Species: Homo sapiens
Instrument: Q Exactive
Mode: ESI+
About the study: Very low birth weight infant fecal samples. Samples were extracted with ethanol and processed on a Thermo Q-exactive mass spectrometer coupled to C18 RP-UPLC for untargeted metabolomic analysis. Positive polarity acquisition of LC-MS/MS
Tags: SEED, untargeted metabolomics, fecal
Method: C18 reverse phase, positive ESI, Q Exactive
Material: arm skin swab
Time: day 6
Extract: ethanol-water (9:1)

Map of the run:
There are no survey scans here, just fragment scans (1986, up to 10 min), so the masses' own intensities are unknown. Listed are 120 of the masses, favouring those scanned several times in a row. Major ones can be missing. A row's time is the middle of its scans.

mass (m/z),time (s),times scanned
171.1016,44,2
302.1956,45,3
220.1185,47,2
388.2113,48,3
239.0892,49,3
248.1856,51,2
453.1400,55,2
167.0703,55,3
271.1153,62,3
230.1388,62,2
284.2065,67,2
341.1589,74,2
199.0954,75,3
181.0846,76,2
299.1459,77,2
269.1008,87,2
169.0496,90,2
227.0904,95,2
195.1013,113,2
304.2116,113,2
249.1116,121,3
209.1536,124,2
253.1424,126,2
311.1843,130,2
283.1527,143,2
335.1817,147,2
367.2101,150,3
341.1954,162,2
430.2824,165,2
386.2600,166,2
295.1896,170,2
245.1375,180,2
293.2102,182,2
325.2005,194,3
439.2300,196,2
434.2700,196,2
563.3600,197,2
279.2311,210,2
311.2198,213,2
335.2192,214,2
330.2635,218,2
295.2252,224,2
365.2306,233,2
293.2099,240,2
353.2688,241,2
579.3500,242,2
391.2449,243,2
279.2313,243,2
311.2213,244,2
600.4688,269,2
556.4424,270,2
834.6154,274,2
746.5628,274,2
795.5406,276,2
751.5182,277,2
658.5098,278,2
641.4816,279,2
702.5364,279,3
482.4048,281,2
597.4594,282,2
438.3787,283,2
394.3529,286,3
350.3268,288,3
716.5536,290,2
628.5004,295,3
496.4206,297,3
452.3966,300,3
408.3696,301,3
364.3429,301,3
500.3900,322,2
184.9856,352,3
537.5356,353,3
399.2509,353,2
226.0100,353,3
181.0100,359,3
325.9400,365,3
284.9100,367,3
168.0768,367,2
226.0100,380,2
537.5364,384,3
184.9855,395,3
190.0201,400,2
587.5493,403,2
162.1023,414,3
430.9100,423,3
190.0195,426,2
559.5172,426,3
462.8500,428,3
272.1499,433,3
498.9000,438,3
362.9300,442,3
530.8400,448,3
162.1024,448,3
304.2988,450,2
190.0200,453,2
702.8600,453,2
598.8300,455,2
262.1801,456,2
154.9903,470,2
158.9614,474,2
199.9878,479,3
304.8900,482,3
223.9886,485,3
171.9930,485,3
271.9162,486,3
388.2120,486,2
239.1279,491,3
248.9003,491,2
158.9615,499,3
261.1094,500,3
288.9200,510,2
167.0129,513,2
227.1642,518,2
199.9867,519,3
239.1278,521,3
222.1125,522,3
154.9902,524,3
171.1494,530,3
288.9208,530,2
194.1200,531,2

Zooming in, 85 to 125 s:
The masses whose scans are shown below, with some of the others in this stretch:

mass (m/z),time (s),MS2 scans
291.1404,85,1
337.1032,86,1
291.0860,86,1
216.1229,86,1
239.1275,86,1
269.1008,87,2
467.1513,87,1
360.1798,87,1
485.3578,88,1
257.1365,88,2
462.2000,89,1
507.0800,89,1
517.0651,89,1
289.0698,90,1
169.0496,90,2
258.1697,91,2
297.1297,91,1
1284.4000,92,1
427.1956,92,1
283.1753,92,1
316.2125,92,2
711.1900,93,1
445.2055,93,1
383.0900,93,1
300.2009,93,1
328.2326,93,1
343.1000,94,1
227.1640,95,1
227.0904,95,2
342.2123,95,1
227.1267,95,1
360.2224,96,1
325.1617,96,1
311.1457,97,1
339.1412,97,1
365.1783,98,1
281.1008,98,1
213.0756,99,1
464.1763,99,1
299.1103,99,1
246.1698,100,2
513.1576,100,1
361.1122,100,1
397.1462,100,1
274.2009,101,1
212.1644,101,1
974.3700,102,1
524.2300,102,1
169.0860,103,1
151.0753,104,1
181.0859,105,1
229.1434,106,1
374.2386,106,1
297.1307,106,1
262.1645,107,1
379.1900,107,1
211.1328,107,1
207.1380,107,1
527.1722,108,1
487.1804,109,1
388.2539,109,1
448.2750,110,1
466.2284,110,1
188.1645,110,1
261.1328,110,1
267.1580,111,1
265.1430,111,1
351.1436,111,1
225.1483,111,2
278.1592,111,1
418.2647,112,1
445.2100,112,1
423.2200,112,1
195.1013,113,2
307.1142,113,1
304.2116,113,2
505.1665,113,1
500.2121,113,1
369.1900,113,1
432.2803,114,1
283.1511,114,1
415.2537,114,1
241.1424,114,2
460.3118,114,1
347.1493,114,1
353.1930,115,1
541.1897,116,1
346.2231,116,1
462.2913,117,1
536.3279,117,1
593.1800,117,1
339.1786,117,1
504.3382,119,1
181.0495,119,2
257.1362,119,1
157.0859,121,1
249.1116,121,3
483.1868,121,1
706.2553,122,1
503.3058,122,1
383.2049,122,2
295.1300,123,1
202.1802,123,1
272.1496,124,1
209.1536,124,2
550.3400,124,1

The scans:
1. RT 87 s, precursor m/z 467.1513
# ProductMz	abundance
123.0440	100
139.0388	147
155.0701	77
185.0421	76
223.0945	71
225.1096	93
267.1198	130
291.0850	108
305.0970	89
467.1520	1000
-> Ion formula probably C20H28NaO11+. This scan alone may not settle the call. Confidence 0.77.
Peak assignments:
123.0440 C7H7O2+
139.0388 C7H7O3+
155.0701 C8H11O3+
185.0421 C6H10NaO5+
223.0945 C10H16NaO4+
225.1096 C10H18NaO4+
267.1198 C12H20NaO5+
467.1520 C20H28NaO11+ (precursor)

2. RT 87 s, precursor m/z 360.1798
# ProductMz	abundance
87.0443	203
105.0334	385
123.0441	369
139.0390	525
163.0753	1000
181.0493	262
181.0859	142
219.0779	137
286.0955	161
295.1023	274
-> Ion formula probably C20H26NO5+. Confidence 0.84.
Peak assignments:
87.0443 C4H7O2+
105.0334 C7H5O+
123.0441 C7H7O2+
139.0390 C7H7O3+
163.0753 C10H11O2+
181.0493 C9H9O4+
181.0859 C10H13O3+

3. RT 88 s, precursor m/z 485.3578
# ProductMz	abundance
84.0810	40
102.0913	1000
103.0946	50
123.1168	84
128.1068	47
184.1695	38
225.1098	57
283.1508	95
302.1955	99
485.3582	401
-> [M+H]+ of C26H48N2O6, probably CC1(C)CC(OC(=O)CCC(=O)OC2CC(C)(C)N(CCO)C(C)(C)C2)CC(C)(C)N1CCO. Confidence 0.71. Likely class: Piperidines.
Possible structures for C26H48N2O6 [M+H]+ (probability):
CC1(C)CC(OC(=O)CCC(=O)OC2CC(C)(C)N(CCO)C(C)(C)C2)CC(C)(C)N1CCO (71%)
CCON1C(C)(C)CC(OC(=O)CCC(=O)OC2CC(C)(C)N(OCC)C(C)(C)C2)CC1(C)C (4%)
none of these (25%)
Peak assignments:
102.0913 C5H12NO+
123.1168 C9H15+
128.1068 C7H14NO+
225.1098 C7H17N2O6+
302.1955 C15H28NO5+ (piece *OC(=O)CCC(=O)OC1CC(C)(C)N(CCO)C(C)(C)C1)
485.3582 C26H49N2O6+ (precursor)

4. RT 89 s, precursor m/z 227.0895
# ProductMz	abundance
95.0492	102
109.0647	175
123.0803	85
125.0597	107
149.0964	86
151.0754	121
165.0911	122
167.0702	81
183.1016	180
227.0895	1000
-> Not annotated.

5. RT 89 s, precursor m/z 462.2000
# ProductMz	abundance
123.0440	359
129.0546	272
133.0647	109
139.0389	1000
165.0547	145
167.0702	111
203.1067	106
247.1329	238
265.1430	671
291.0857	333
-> Ion formula probably C20H32NO11+. This scan alone may not settle the call. Confidence 0.64.
Peak assignments:
123.0440 C7H7O2+
129.0546 C6H9O3+
133.0647 C9H9O+
139.0389 C7H7O3+
165.0547 C9H9O3+
167.0702 C9H11O3+
203.1067 C13H15O2+
247.1329 C15H19O3+
265.1430 C15H21O4+

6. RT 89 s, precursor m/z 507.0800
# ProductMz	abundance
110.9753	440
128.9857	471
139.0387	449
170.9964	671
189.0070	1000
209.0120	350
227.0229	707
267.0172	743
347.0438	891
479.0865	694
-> Likely metal adduct ion. Confidence 0.75.

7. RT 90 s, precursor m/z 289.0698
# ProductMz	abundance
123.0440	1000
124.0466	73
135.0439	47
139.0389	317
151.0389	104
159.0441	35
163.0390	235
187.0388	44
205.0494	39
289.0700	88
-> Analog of 3`,4,4`,5,7-Pentahydroxyflavan (Oc1cc(O)c2c(c1)OC(c1ccc(O)c(O)c1)CC2O); mass difference -2.0157, -H2. That gives C15H12O6 ([M+H]+). The link is tentative.
Peak assignments:
123.0440 C7H7O2+
135.0439 C8H7O2+
139.0389 C7H7O3+
151.0389 C8H7O3+
159.0441 C10H7O2+
163.0390 C9H7O3+
187.0388 C11H7O3+
205.0494 C11H9O4+
289.0700 C15H13O6+ (precursor)

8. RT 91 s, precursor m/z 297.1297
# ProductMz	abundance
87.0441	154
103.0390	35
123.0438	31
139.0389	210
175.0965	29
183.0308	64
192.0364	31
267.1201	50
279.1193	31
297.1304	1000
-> Losses from the precursor: H2O to 279.1193, CH2O to 267.1201. By mass alone: 103.0390 C4H7O3+, 87.0441 C4H7O2+.

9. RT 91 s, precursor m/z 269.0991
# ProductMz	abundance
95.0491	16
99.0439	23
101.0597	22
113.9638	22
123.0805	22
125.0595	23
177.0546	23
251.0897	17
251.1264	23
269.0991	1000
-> Composition C11H18NaO6+; not identified further. Another ion of the same compound would help confirm this. Confidence 0.97.
Peak assignments:
95.0491 C6H7O+
99.0439 C5H7O2+
101.0597 C5H9O2+
125.0595 C7H9O2+
177.0546 C10H9O3+
251.0897 C11H16NaO5+
269.0991 C11H18NaO6+ (precursor)

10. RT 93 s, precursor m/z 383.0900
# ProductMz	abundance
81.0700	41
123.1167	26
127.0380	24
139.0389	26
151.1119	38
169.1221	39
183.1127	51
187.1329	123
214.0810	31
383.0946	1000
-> By mass alone: 123.1167 C9H15+, 81.0700 C6H9+. Tentative formulas, best first: C16H19N2O7S+ 0.26.

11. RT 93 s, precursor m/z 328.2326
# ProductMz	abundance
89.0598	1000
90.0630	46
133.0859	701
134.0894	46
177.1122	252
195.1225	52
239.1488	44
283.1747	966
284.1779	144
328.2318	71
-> [M+NH4]+ of C14H30O7; best candidate, uncertain: CCOCCOCCOCCOCCOCCOCCO. Confidence 0.63.
Possible structures for C14H30O7 [M+NH4]+ (probability):
CCOCCOCCOCCOCCOCCOCCO (63%)
none of these (37%)
Peak assignments:
89.0598 C4H9O2+
133.0859 C6H13O3+
177.1122 C8H17O4+
195.1225 C8H19O5+
239.1488 C10H23O6+
283.1747 C12H27O7+
328.2318 C14H34NO7+ (precursor)

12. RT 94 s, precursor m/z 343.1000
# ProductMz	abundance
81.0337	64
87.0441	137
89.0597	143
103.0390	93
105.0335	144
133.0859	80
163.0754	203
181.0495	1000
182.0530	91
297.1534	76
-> [M+H-H2O]+ of C15H20O10; a weak lead is COc1cc(C(=O)OCC2OC(O)C(O)C(O)C2O)cc(OC)c1O or something close to it. Confidence 0.54. Likely class: Tannins.
Peak assignments:
81.0337 C5H5O+
87.0441 C4H7O2+
89.0597 C4H9O2+
103.0390 C4H7O3+
105.0335 C7H5O+
133.0859 C6H13O3+
163.0754 C10H11O2+
181.0495 C9H9O4+

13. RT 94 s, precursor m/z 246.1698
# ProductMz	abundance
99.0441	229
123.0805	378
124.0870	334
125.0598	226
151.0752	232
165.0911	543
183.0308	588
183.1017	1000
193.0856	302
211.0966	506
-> Likely formula C12H20O4 ([M+NH4]+, ion C12H24NO4+). Confidence 0.78.
Peak assignments:
99.0441 C5H7O2+
125.0598 C7H9O2+
151.0752 C9H11O2+
165.0911 C10H13O2+
183.1017 C10H15O3+

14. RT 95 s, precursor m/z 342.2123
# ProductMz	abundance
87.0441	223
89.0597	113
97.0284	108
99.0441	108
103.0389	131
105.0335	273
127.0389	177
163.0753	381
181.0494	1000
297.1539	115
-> Ion formula probably C14H32NO8+. Confidence 0.67.
Peak assignments:
87.0441 C4H7O2+
89.0597 C4H9O2+
97.0284 C5H5O2+
99.0441 C5H7O2+
103.0389 C4H7O3+
105.0335 C7H5O+
127.0389 C6H7O3+
163.0753 C10H11O2+
181.0494 C9H9O4+
297.1539 C12H25O8+

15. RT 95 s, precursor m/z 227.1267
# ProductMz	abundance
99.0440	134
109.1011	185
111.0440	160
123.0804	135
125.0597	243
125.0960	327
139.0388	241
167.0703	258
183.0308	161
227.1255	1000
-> Tentative formulas, best first: C12H19O4+ 0.79. If right, neutral C12H18O4, [M+H]+. Under C12H19O4+: peaks explained: 167.0703 C9H11O3+, 139.0388 C7H7O3+, 125.0597 C7H9O2+, 111.0440 C6H7O2+, 109.1011 C8H13+, 99.0440 C5H7O2+.

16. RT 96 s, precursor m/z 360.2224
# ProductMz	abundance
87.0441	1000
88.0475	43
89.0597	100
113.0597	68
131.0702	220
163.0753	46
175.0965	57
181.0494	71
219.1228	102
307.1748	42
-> Ion formula probably C14H34NO9+. Confidence 0.58.
Peak assignments:
87.0441 C4H7O2+
89.0597 C4H9O2+
113.0597 C6H9O2+
131.0702 C6H11O3+
163.0753 C10H11O2+
175.0965 C8H15O4+
181.0494 C9H9O4+
307.1748 C14H27O7+

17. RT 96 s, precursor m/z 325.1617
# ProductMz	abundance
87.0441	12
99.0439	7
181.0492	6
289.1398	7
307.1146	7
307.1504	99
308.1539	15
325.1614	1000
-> Likely formula C15H26O6 ([M+Na]+, ion C15H26NaO6+). Confidence 0.86.
Peak assignments:
87.0441 C4H7O2+
99.0439 C5H7O2+
307.1504 C15H24NaO5+
325.1614 C15H26NaO6+ (precursor)

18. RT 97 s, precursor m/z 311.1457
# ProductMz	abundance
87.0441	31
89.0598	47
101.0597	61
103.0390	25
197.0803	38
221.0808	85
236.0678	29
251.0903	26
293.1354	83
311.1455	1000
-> Ion formula probably C14H24NaO6+. This scan alone may not settle the call. Confidence 0.70.
Peak assignments:
87.0441 C4H7O2+
89.0598 C4H9O2+
101.0597 C5H9O2+
103.0390 C4H7O3+
197.0803 C10H13O4+
251.0903 C11H16NaO5+
293.1354 C14H22NaO5+
311.1455 C14H24NaO6+ (precursor)

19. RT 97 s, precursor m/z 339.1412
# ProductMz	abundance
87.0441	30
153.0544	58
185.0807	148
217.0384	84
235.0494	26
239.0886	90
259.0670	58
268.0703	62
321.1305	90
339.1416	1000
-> Likely formula C15H24O7 ([M+Na]+, ion C15H24NaO7+). Confidence 0.81.
Peak assignments:
87.0441 C4H7O2+
153.0544 C8H9O3+
185.0807 C9H13O4+
239.0886 C10H16NaO5+
321.1305 C15H22NaO6+
339.1416 C15H24NaO7+ (precursor)

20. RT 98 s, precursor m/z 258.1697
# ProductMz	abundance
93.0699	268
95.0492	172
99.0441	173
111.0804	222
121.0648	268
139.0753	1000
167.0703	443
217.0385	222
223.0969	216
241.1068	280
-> Likely formula C13H20O4 ([M+NH4]+, ion C13H24NO4+). Confidence 0.87.
Peak assignments:
93.0699 C7H9+
95.0492 C6H7O+
99.0441 C5H7O2+
111.0804 C7H11O+
121.0648 C8H9O+
139.0753 C8H11O2+

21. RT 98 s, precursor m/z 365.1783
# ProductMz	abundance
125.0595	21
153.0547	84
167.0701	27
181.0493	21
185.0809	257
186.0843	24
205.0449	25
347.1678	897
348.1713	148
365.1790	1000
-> Ion formula probably C16H29O9+. Another ion of the same compound would help confirm this. Confidence 0.59.
Peak assignments:
153.0547 C8H9O3+
185.0809 C9H13O4+
347.1678 C16H27O8+
365.1790 C16H29O9+ (precursor)

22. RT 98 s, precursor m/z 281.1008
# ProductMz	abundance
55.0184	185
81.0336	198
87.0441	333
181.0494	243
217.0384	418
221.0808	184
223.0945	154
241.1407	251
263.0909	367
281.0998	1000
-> Ion formula probably C14H17O6+. This scan alone may not settle the call. Confidence 0.73.
Peak assignments:
55.0184 C3H3O+
81.0336 C5H5O+
87.0441 C4H7O2+
181.0494 C9H9O4+
221.0808 C12H13O4+
263.0909 C14H15O5+
281.0998 C14H17O6+ (precursor)

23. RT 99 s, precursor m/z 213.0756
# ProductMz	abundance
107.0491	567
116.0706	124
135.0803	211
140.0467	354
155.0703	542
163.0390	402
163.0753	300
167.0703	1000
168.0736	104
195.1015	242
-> [M+H]+ of C10H12O5; best candidate, uncertain: Danielone, COc1cc(C(=O)CO)cc(OC)c1O. Confidence 0.67.
Possible structures for C10H12O5 [M+H]+ (probability):
Danielone, COc1cc(C(=O)CO)cc(OC)c1O (67%)
none of these (33%)
Peak assignments:
107.0491 C7H7O+
135.0803 C9H11O+
140.0467 C7H8O3+•
155.0703 C8H11O3+
163.0390 C9H7O3+
167.0703 C9H11O3+

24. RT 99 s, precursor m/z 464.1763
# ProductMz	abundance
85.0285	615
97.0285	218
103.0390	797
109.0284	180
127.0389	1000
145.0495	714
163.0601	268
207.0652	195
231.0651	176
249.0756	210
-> [M+NH4]+ of C19H26O12; a weak lead is COc1cc(OC2OC(COC(=O)CC(C)(O)CC(=O)O)C(O)C(O)C2O)ccc1O or something close to it. Confidence 0.51.
Possible structures for C19H26O12 [M+NH4]+ (probability):
COc1cc(OC2OC(COC(=O)CC(C)(O)CC(=O)O)C(O)C(O)C2O)ccc1O (28%)
none of these (72%)
Peak assignments:
85.0285 C4H5O2+
97.0285 C5H5O2+
103.0390 C4H7O3+
109.0284 C6H5O2+
127.0389 C6H7O3+
145.0495 C6H9O4+
163.0601 C6H11O5+
207.0652 C11H11O4+
231.0651 C13H11O4+
249.0756 C13H13O5+

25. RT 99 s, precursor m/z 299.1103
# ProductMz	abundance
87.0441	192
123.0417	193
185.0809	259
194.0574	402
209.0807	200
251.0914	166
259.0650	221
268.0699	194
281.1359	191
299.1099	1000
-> By mass alone: 87.0441 C4H7O2+.

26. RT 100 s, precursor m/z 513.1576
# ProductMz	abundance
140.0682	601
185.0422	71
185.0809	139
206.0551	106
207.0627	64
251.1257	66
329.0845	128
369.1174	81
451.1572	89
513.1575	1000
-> Likely formula C21H30O13 ([M+Na]+, ion C21H30NaO13+). Confidence 0.98.
Possible structures for C21H30O13 [M+Na]+ (probability):
COc1cc(CO)cc(OC)c1OC1OC(COC(=O)CC(C)(O)CC(=O)O)C(O)C(O)C1O (in silico) (6%)
COc1cc(OC2OC(COC(=O)CC(C)(O)CC(=O)O)C(O)C(O)C2O)cc(OC)c1OC (in silico) (4%)
none of these (90%)
Peak assignments:
185.0422 C6H10NaO5+
185.0809 C9H13O4+
206.0551 C9H11NaO4+•
207.0627 C9H12NaO4+
251.1257 C12H20NaO4+
451.1572 C20H28NaO10+
513.1575 C21H30NaO13+ (precursor)

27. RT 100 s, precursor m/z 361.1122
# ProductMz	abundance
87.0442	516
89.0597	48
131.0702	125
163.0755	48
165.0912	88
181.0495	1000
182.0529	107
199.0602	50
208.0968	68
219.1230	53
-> Composition C15H21O10+; not identified further. Another ion of the same compound would help confirm this. Confidence 0.93.
Peak assignments:
87.0442 C4H7O2+
89.0597 C4H9O2+
131.0702 C6H11O3+
163.0755 C10H11O2+
165.0912 C10H13O2+
181.0495 C9H9O4+
199.0602 C9H11O5+

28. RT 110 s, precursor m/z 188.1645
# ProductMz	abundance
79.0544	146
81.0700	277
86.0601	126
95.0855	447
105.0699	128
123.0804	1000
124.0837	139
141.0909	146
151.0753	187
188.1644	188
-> Composition C10H22NO2+; not identified further. Much of the strong signal is not assigned to this ion.

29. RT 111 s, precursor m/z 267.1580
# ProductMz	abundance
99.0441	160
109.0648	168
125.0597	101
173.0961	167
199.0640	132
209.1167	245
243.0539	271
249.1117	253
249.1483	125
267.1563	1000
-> Losses from the precursor: H2O to 249.1483.

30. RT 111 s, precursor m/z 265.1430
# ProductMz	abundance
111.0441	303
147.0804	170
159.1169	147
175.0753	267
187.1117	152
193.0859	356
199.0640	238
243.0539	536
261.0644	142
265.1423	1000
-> Composition C15H21O4+; not identified further. This scan alone may not settle the call. Confidence 0.98.
Peak assignments:
111.0441 C6H7O2+
147.0804 C10H11O+
159.1169 C12H15+
175.0753 C11H11O2+
187.1117 C13H15O+
193.0859 C11H13O3+
265.1423 C15H21O4+ (precursor)

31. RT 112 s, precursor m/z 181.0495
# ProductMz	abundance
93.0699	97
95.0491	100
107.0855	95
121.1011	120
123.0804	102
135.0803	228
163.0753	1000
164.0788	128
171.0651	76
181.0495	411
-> Composition C9H9O4+; not identified further. Possibly formed in the source. Much of the strong signal is not assigned to this ion.

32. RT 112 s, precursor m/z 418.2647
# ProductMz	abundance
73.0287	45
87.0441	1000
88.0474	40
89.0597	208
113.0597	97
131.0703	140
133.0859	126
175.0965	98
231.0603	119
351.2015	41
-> [M+NH4]+ of C17H36O10; a weak lead is COC(O)COCCOCCOCCOCCOCCOCCOCCO or something close to it. Confidence 0.50.
Possible structures for C17H36O10 [M+NH4]+ (probability):
COC(O)COCCOCCOCCOCCOCCOCCOCCO (17%)
none of these (83%)
Peak assignments:
73.0287 C3H5O2+
87.0441 C4H7O2+
89.0597 C4H9O2+
113.0597 C6H9O2+
131.0703 C6H11O3+
133.0859 C6H13O3+
175.0965 C8H15O4+
351.2015 C16H31O8+

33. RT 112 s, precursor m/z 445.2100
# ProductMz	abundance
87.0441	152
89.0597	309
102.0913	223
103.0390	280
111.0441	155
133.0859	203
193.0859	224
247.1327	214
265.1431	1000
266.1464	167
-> [M+H]+ of C21H32O10; a weak lead is dihydrophaseic acid 4-O-glucoside, CC(C=CC1(O)C2(C)COC1(C)CC(OC1OC(CO)C(O)C(O)C1O)C2)=CC(=O)O or something close to it. Confidence 0.57.
Possible structures for C21H32O10 [M+H]+ (probability):
dihydrophaseic acid 4-O-glucoside, CC(C=CC1(O)C2(C)COC1(C)CC(OC1OC(CO)C(O)C(O)C1O)C2)=CC(=O)O (27%)
none of these (73%)
Peak assignments:
87.0441 C4H7O2+
89.0597 C4H9O2+
103.0390 C4H7O3+
111.0441 C6H7O2+
133.0859 C6H13O3+
193.0859 C11H13O3+
247.1327 C15H19O3+
265.1431 C15H21O4+

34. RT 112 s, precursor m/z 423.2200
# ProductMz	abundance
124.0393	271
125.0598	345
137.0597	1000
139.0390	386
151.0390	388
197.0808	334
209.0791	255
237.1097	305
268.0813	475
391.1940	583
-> Appears at about the same time as scan 32, and together they fit one molecule, C17H36O10, as [M+NH4]+ there and [M+Na]+ here. From this scan alone: Losses from the precursor: CH4O to 391.1940.

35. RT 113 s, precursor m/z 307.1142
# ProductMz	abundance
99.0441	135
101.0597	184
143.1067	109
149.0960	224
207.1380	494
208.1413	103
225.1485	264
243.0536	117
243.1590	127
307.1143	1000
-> Ion formula probably C14H20NaO6+. Another ion of the same compound would help confirm this. Confidence 0.64.
Peak assignments:
99.0441 C5H7O2+
101.0597 C5H9O2+
143.1067 C8H15O2+
149.0960 C10H13O+
307.1143 C14H20NaO6+ (precursor)

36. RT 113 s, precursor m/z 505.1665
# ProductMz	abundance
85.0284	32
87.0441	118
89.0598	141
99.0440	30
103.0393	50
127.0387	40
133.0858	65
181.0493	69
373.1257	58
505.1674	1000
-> Likely formula C23H30O11 ([M+Na]+, ion C23H30NaO11+). Another ion of the same compound would help confirm this. Confidence 0.85.
Peak assignments:
85.0284 C4H5O2+
87.0441 C4H7O2+
89.0598 C4H9O2+
99.0440 C5H7O2+
103.0393 C4H7O3+
127.0387 C6H7O3+
133.0858 C6H13O3+
181.0493 C9H9O4+
373.1257 C18H22NaO7+
505.1674 C23H30NaO11+ (precursor)

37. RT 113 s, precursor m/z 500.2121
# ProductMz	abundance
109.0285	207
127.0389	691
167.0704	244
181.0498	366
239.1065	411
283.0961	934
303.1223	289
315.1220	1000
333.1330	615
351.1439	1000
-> Comes out with scan 36, and the two masses fit one molecule, C23H30O11, as [M+Na]+ there and [M+NH4]+ here. So this ion is probably C23H34NO11+.
Peak assignments:
109.0285 C6H5O2+
127.0389 C6H7O3+
167.0704 C9H11O3+
181.0498 C9H9O4+
239.1065 C16H15O2+
303.1223 C17H19O5+
333.1330 C18H21O6+
351.1439 C18H23O7+

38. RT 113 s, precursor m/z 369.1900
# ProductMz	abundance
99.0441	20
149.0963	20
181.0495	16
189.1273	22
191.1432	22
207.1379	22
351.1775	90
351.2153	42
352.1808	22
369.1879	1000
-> Ion formula probably C19H29O7+. This scan alone may not settle the call. Confidence 0.90.
Peak assignments:
99.0441 C5H7O2+
149.0963 C10H13O+
181.0495 C9H9O4+
189.1273 C13H17O+
191.1432 C13H19O+
207.1379 C13H19O2+
369.1879 C19H29O7+ (precursor)

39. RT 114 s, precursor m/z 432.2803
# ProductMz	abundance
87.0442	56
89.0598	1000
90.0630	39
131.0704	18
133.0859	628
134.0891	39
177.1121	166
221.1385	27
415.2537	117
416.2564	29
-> [M+NH4]+ of C18H38O10, probably Nonaethylene glycol, OCCOCCOCCOCCOCCOCCOCCOCCOCCO. Confidence 0.88.
Possible structures for C18H38O10 [M+NH4]+ (probability):
Nonaethylene glycol, OCCOCCOCCOCCOCCOCCOCCOCCOCCO (88%)
none of these (12%)
Peak assignments:
87.0442 C4H7O2+
89.0598 C4H9O2+ (piece *CCOCCO)
133.0859 C6H13O3+ (piece *CCOCCOCCO)
177.1121 C8H17O4+ (piece *CCOCCOCCOCCO)
415.2537 C18H39O10+

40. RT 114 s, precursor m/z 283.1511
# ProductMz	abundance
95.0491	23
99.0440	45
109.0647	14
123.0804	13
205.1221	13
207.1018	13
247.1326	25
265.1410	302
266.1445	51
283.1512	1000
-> Likely formula C13H24O5 ([M+Na]+, ion C13H24NaO5+). Confidence 0.77.
Peak assignments:
95.0491 C6H7O+
99.0440 C5H7O2+
109.0647 C7H9O+
205.1221 C13H17O2+
265.1410 C13H22NaO4+
283.1512 C13H24NaO5+ (precursor)

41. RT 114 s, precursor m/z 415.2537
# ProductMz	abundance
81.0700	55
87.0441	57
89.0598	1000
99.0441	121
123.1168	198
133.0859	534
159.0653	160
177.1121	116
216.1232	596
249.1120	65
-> Comes out with scan 39, and together they fit one molecule, C18H38O10, as [M+NH4]+ there and [M+H]+ here. [M+H]+ of C18H38O10, probably Nonaethylene glycol, OCCOCCOCCOCCOCCOCCOCCOCCOCCO. Confidence 0.86.
Possible structures for C18H38O10 [M+H]+ (probability):
Nonaethylene glycol, OCCOCCOCCOCCOCCOCCOCCOCCOCCO (86%)
none of these (14%)
Peak assignments:
81.0700 C6H9+
87.0441 C4H7O2+
89.0598 C4H9O2+ (piece *CCOCCO)
99.0441 C5H7O2+
123.1168 C9H15+
133.0859 C6H13O3+ (piece *CCOCCOCCO)
159.0653 C7H11O4+
177.1121 C8H17O4+ (piece *CCOCCOCCOCCO)

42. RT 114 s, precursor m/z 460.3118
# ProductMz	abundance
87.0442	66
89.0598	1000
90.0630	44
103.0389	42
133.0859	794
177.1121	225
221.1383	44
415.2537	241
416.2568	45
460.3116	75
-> [M+NH4]+ of C20H42O10; best candidate, uncertain: PEG-10EO, CCOCCOCCOCCOCCOCCOCCOCCOCCOCCO. Confidence 0.55.
Possible structures for C20H42O10 [M+NH4]+ (probability):
PEG-10EO, CCOCCOCCOCCOCCOCCOCCOCCOCCOCCO (55%)
none of these (45%)
Peak assignments:
87.0442 C4H7O2+
89.0598 C4H9O2+
103.0389 C4H7O3+
133.0859 C6H13O3+
177.1121 C8H17O4+
221.1383 C10H21O5+
415.2537 C18H39O10+
460.3116 C20H46NO10+ (precursor)

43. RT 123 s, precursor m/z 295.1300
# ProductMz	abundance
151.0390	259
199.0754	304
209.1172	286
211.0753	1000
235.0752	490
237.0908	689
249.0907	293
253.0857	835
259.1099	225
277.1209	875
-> Likely formula C19H18O3 ([M+H]+, ion C19H19O3+). Confidence 0.90.
Possible structures for C19H18O3 [M+H]+ (probability):
O=C1C=CCCc2ccc(O)c(c2)-c2cc(ccc2O)CC1 (7%)
O=C1C=CCCCc2ccc(O)c(c2)-c2cc(ccc2O)C1 (7%)
O=C1C=CCc2ccc(O)c(c2)-c2cc(ccc2O)CCC1 (4%)
none of these (82%)
Peak assignments:
151.0390 C8H7O3+
199.0754 C13H11O2+
211.0753 C14H11O2+
235.0752 C16H11O2+
237.0908 C16H13O2+
249.0907 C17H13O2+
253.0857 C16H13O3+
277.1209 C19H17O2+

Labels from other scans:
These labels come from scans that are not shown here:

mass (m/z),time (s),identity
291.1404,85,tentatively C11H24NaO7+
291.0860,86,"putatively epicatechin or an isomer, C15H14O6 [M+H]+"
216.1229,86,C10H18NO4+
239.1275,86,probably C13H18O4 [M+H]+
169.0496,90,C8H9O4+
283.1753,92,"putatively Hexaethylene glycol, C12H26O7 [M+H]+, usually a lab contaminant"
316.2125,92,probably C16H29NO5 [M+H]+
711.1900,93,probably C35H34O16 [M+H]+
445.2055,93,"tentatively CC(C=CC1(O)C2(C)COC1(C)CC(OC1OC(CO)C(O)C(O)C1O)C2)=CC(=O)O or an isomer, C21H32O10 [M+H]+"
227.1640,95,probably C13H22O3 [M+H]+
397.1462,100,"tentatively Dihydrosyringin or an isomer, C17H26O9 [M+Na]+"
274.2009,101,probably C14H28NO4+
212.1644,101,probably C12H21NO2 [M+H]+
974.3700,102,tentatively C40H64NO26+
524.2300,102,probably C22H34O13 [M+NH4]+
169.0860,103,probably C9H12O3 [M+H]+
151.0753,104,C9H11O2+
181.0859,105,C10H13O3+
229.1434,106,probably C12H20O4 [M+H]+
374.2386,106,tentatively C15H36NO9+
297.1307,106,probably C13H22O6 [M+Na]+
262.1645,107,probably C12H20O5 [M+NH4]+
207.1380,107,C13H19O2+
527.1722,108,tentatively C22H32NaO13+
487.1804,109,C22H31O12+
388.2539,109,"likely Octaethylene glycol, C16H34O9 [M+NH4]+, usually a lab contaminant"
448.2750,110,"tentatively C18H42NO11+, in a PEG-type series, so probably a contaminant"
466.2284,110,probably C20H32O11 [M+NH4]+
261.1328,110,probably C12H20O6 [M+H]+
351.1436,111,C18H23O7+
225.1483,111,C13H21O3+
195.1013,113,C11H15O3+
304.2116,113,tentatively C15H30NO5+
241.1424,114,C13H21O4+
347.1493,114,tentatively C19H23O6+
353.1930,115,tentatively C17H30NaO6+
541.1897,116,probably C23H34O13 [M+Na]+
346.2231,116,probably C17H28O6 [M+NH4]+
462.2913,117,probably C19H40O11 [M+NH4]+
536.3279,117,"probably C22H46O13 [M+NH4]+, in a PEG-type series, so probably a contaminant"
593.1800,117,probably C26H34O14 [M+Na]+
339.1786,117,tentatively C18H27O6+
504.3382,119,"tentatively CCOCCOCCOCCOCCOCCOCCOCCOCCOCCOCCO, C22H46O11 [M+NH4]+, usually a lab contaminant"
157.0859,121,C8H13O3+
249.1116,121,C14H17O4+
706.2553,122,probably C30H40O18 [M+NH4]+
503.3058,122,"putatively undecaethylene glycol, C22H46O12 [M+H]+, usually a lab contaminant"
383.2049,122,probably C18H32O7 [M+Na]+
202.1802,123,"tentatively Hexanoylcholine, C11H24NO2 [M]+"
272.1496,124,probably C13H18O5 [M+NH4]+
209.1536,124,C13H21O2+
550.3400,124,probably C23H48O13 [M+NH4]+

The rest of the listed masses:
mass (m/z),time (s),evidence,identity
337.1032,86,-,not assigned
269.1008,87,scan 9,probably C11H18NaO6+
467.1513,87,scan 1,tentatively C20H28NaO11+
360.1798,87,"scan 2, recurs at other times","tentatively C20H26NO5+ (perhaps background, or a peak's tail)"
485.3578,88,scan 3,"likely CC1(C)CC(OC(=O)CCC(=O)OC2CC(C)(C)N(CCO)C(C)(C)C2)CC(C)(C)N1CCO, C26H48N2O6 [M+H]+, usually a lab contaminant"
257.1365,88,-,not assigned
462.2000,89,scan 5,tentatively C20H32NO11+
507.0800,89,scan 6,probably a metal adduct ion
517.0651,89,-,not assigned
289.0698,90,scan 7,probably C15H12O6 [M+H]+
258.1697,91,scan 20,probably C13H20O4 [M+NH4]+
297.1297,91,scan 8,not assigned
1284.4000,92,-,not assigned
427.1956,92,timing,probably [M+H-H2O]+ of the molecule that gives 445.2055 (C21H32O10)
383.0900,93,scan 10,not assigned
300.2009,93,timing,"probably [M+NH4]+ of the molecule that gives 283.1753 (putatively Hexaethylene glycol), usually a lab contaminant"
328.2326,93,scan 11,"tentatively CCOCCOCCOCCOCCOCCOCCO, C14H30O7 [M+NH4]+, usually a lab contaminant"
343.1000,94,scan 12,"tentatively COc1cc(C(=O)OCC2OC(O)C(O)C(O)C2O)cc(OC)c1O or an isomer, C15H20O10 [M+H-H2O]+"
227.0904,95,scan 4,not assigned
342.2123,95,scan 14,tentatively C14H32NO8+
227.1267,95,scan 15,not assigned
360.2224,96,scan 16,"tentatively C14H34NO9+, in a PEG-type series, so probably a contaminant"
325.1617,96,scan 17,probably C15H26O6 [M+Na]+
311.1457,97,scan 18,tentatively C14H24NaO6+
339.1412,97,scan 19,probably C15H24O7 [M+Na]+
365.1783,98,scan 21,tentatively C16H29O9+
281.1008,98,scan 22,tentatively C14H17O6+
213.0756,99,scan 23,"tentatively Danielone, C10H12O5 [M+H]+"
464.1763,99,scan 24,"tentatively COc1cc(OC2OC(COC(=O)CC(C)(O)CC(=O)O)C(O)C(O)C2O)ccc1O or an isomer, C19H26O12 [M+NH4]+"
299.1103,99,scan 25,not assigned
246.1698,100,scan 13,probably C12H20O4 [M+NH4]+
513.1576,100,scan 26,probably C21H30O13 [M+Na]+
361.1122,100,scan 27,probably C15H21O10+
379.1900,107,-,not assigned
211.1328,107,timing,probably [M+H-H2O]+ of the molecule that gives 229.1434 (C12H20O4)
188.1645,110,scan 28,probably C10H22NO2+ (the spectrum may be mixed)
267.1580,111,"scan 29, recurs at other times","not assigned (perhaps background, or a peak's tail)"
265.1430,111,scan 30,probably C15H21O4+
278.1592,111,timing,probably [M+NH4]+ of the molecule that gives 261.1328 (C12H20O6)
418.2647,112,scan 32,"tentatively COC(O)COCCOCCOCCOCCOCCOCCOCCO or an isomer, C17H36O10 [M+NH4]+, usually a lab contaminant"
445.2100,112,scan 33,"tentatively dihydrophaseic acid 4-O-glucoside or an isomer, C21H32O10 [M+H]+"
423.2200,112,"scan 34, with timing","probably [M+Na]+ of the molecule that gives 418.2647 (tentatively COC(O)COCCOCCOCCOCCOCCOCCOCCO or an isomer), usually a lab contaminant"
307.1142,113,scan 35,tentatively C14H20NaO6+
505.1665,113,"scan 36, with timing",probably [M+Na]+ of the molecule that gives 500.2121 (C23H30O11)
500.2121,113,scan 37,probably C23H30O11 [M+NH4]+
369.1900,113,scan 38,tentatively C19H29O7+
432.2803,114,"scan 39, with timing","probably [M+NH4]+ of the molecule that gives 415.2537 (likely Nonaethylene glycol), usually a lab contaminant"
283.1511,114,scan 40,probably C13H24O5 [M+Na]+
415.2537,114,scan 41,"likely Nonaethylene glycol, C18H38O10 [M+H]+, usually a lab contaminant"
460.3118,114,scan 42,"tentatively PEG-10EO, C20H42O10 [M+NH4]+, usually a lab contaminant"
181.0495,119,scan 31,probably C9H9O4+ (the spectrum may be mixed)
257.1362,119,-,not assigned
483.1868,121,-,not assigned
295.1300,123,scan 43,probably C19H18O3 [M+H]+

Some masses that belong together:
- At 92 s, 2 masses probably come from one molecule, putatively Hexaethylene glycol (C12H26O7), usually a lab contaminant: 283.1753 [M+H]+ and 300.2009 [M+NH4]+.
- At 93 s, 2 masses probably come from one molecule, tentatively CC(C=CC1(O)C2(C)COC1(C)CC(OC1OC(CO)C(O)C(O)C1O)C2)=CC(=O)O or an isomer (C21H32O10): 445.2055 [M+H]+ and 427.1956 [M+H-H2O]+.
- At 106 s, 2 masses probably come from one molecule, C12H20O4: 229.1434 [M+H]+ and 211.1328 [M+H-H2O]+.
- At 110 s, 2 masses probably come from one molecule, C12H20O6: 261.1328 [M+H]+ and 278.1592 [M+NH4]+.
- At 112 s, 2 masses probably come from one molecule, tentatively COC(O)COCCOCCOCCOCCOCCOCCOCCO or an isomer (C17H36O10), usually a lab contaminant: 418.2647 [M+NH4]+ and 423.2200 [M+Na]+.
- At 113 s, 2 masses probably come from one molecule, C23H30O11: 500.2121 [M+NH4]+ and 505.1665 [M+Na]+.
- At 114 s, 2 masses probably come from one molecule, likely Nonaethylene glycol (C18H38O10), usually a lab contaminant: 415.2537 [M+H]+ and 432.2803 [M+NH4]+.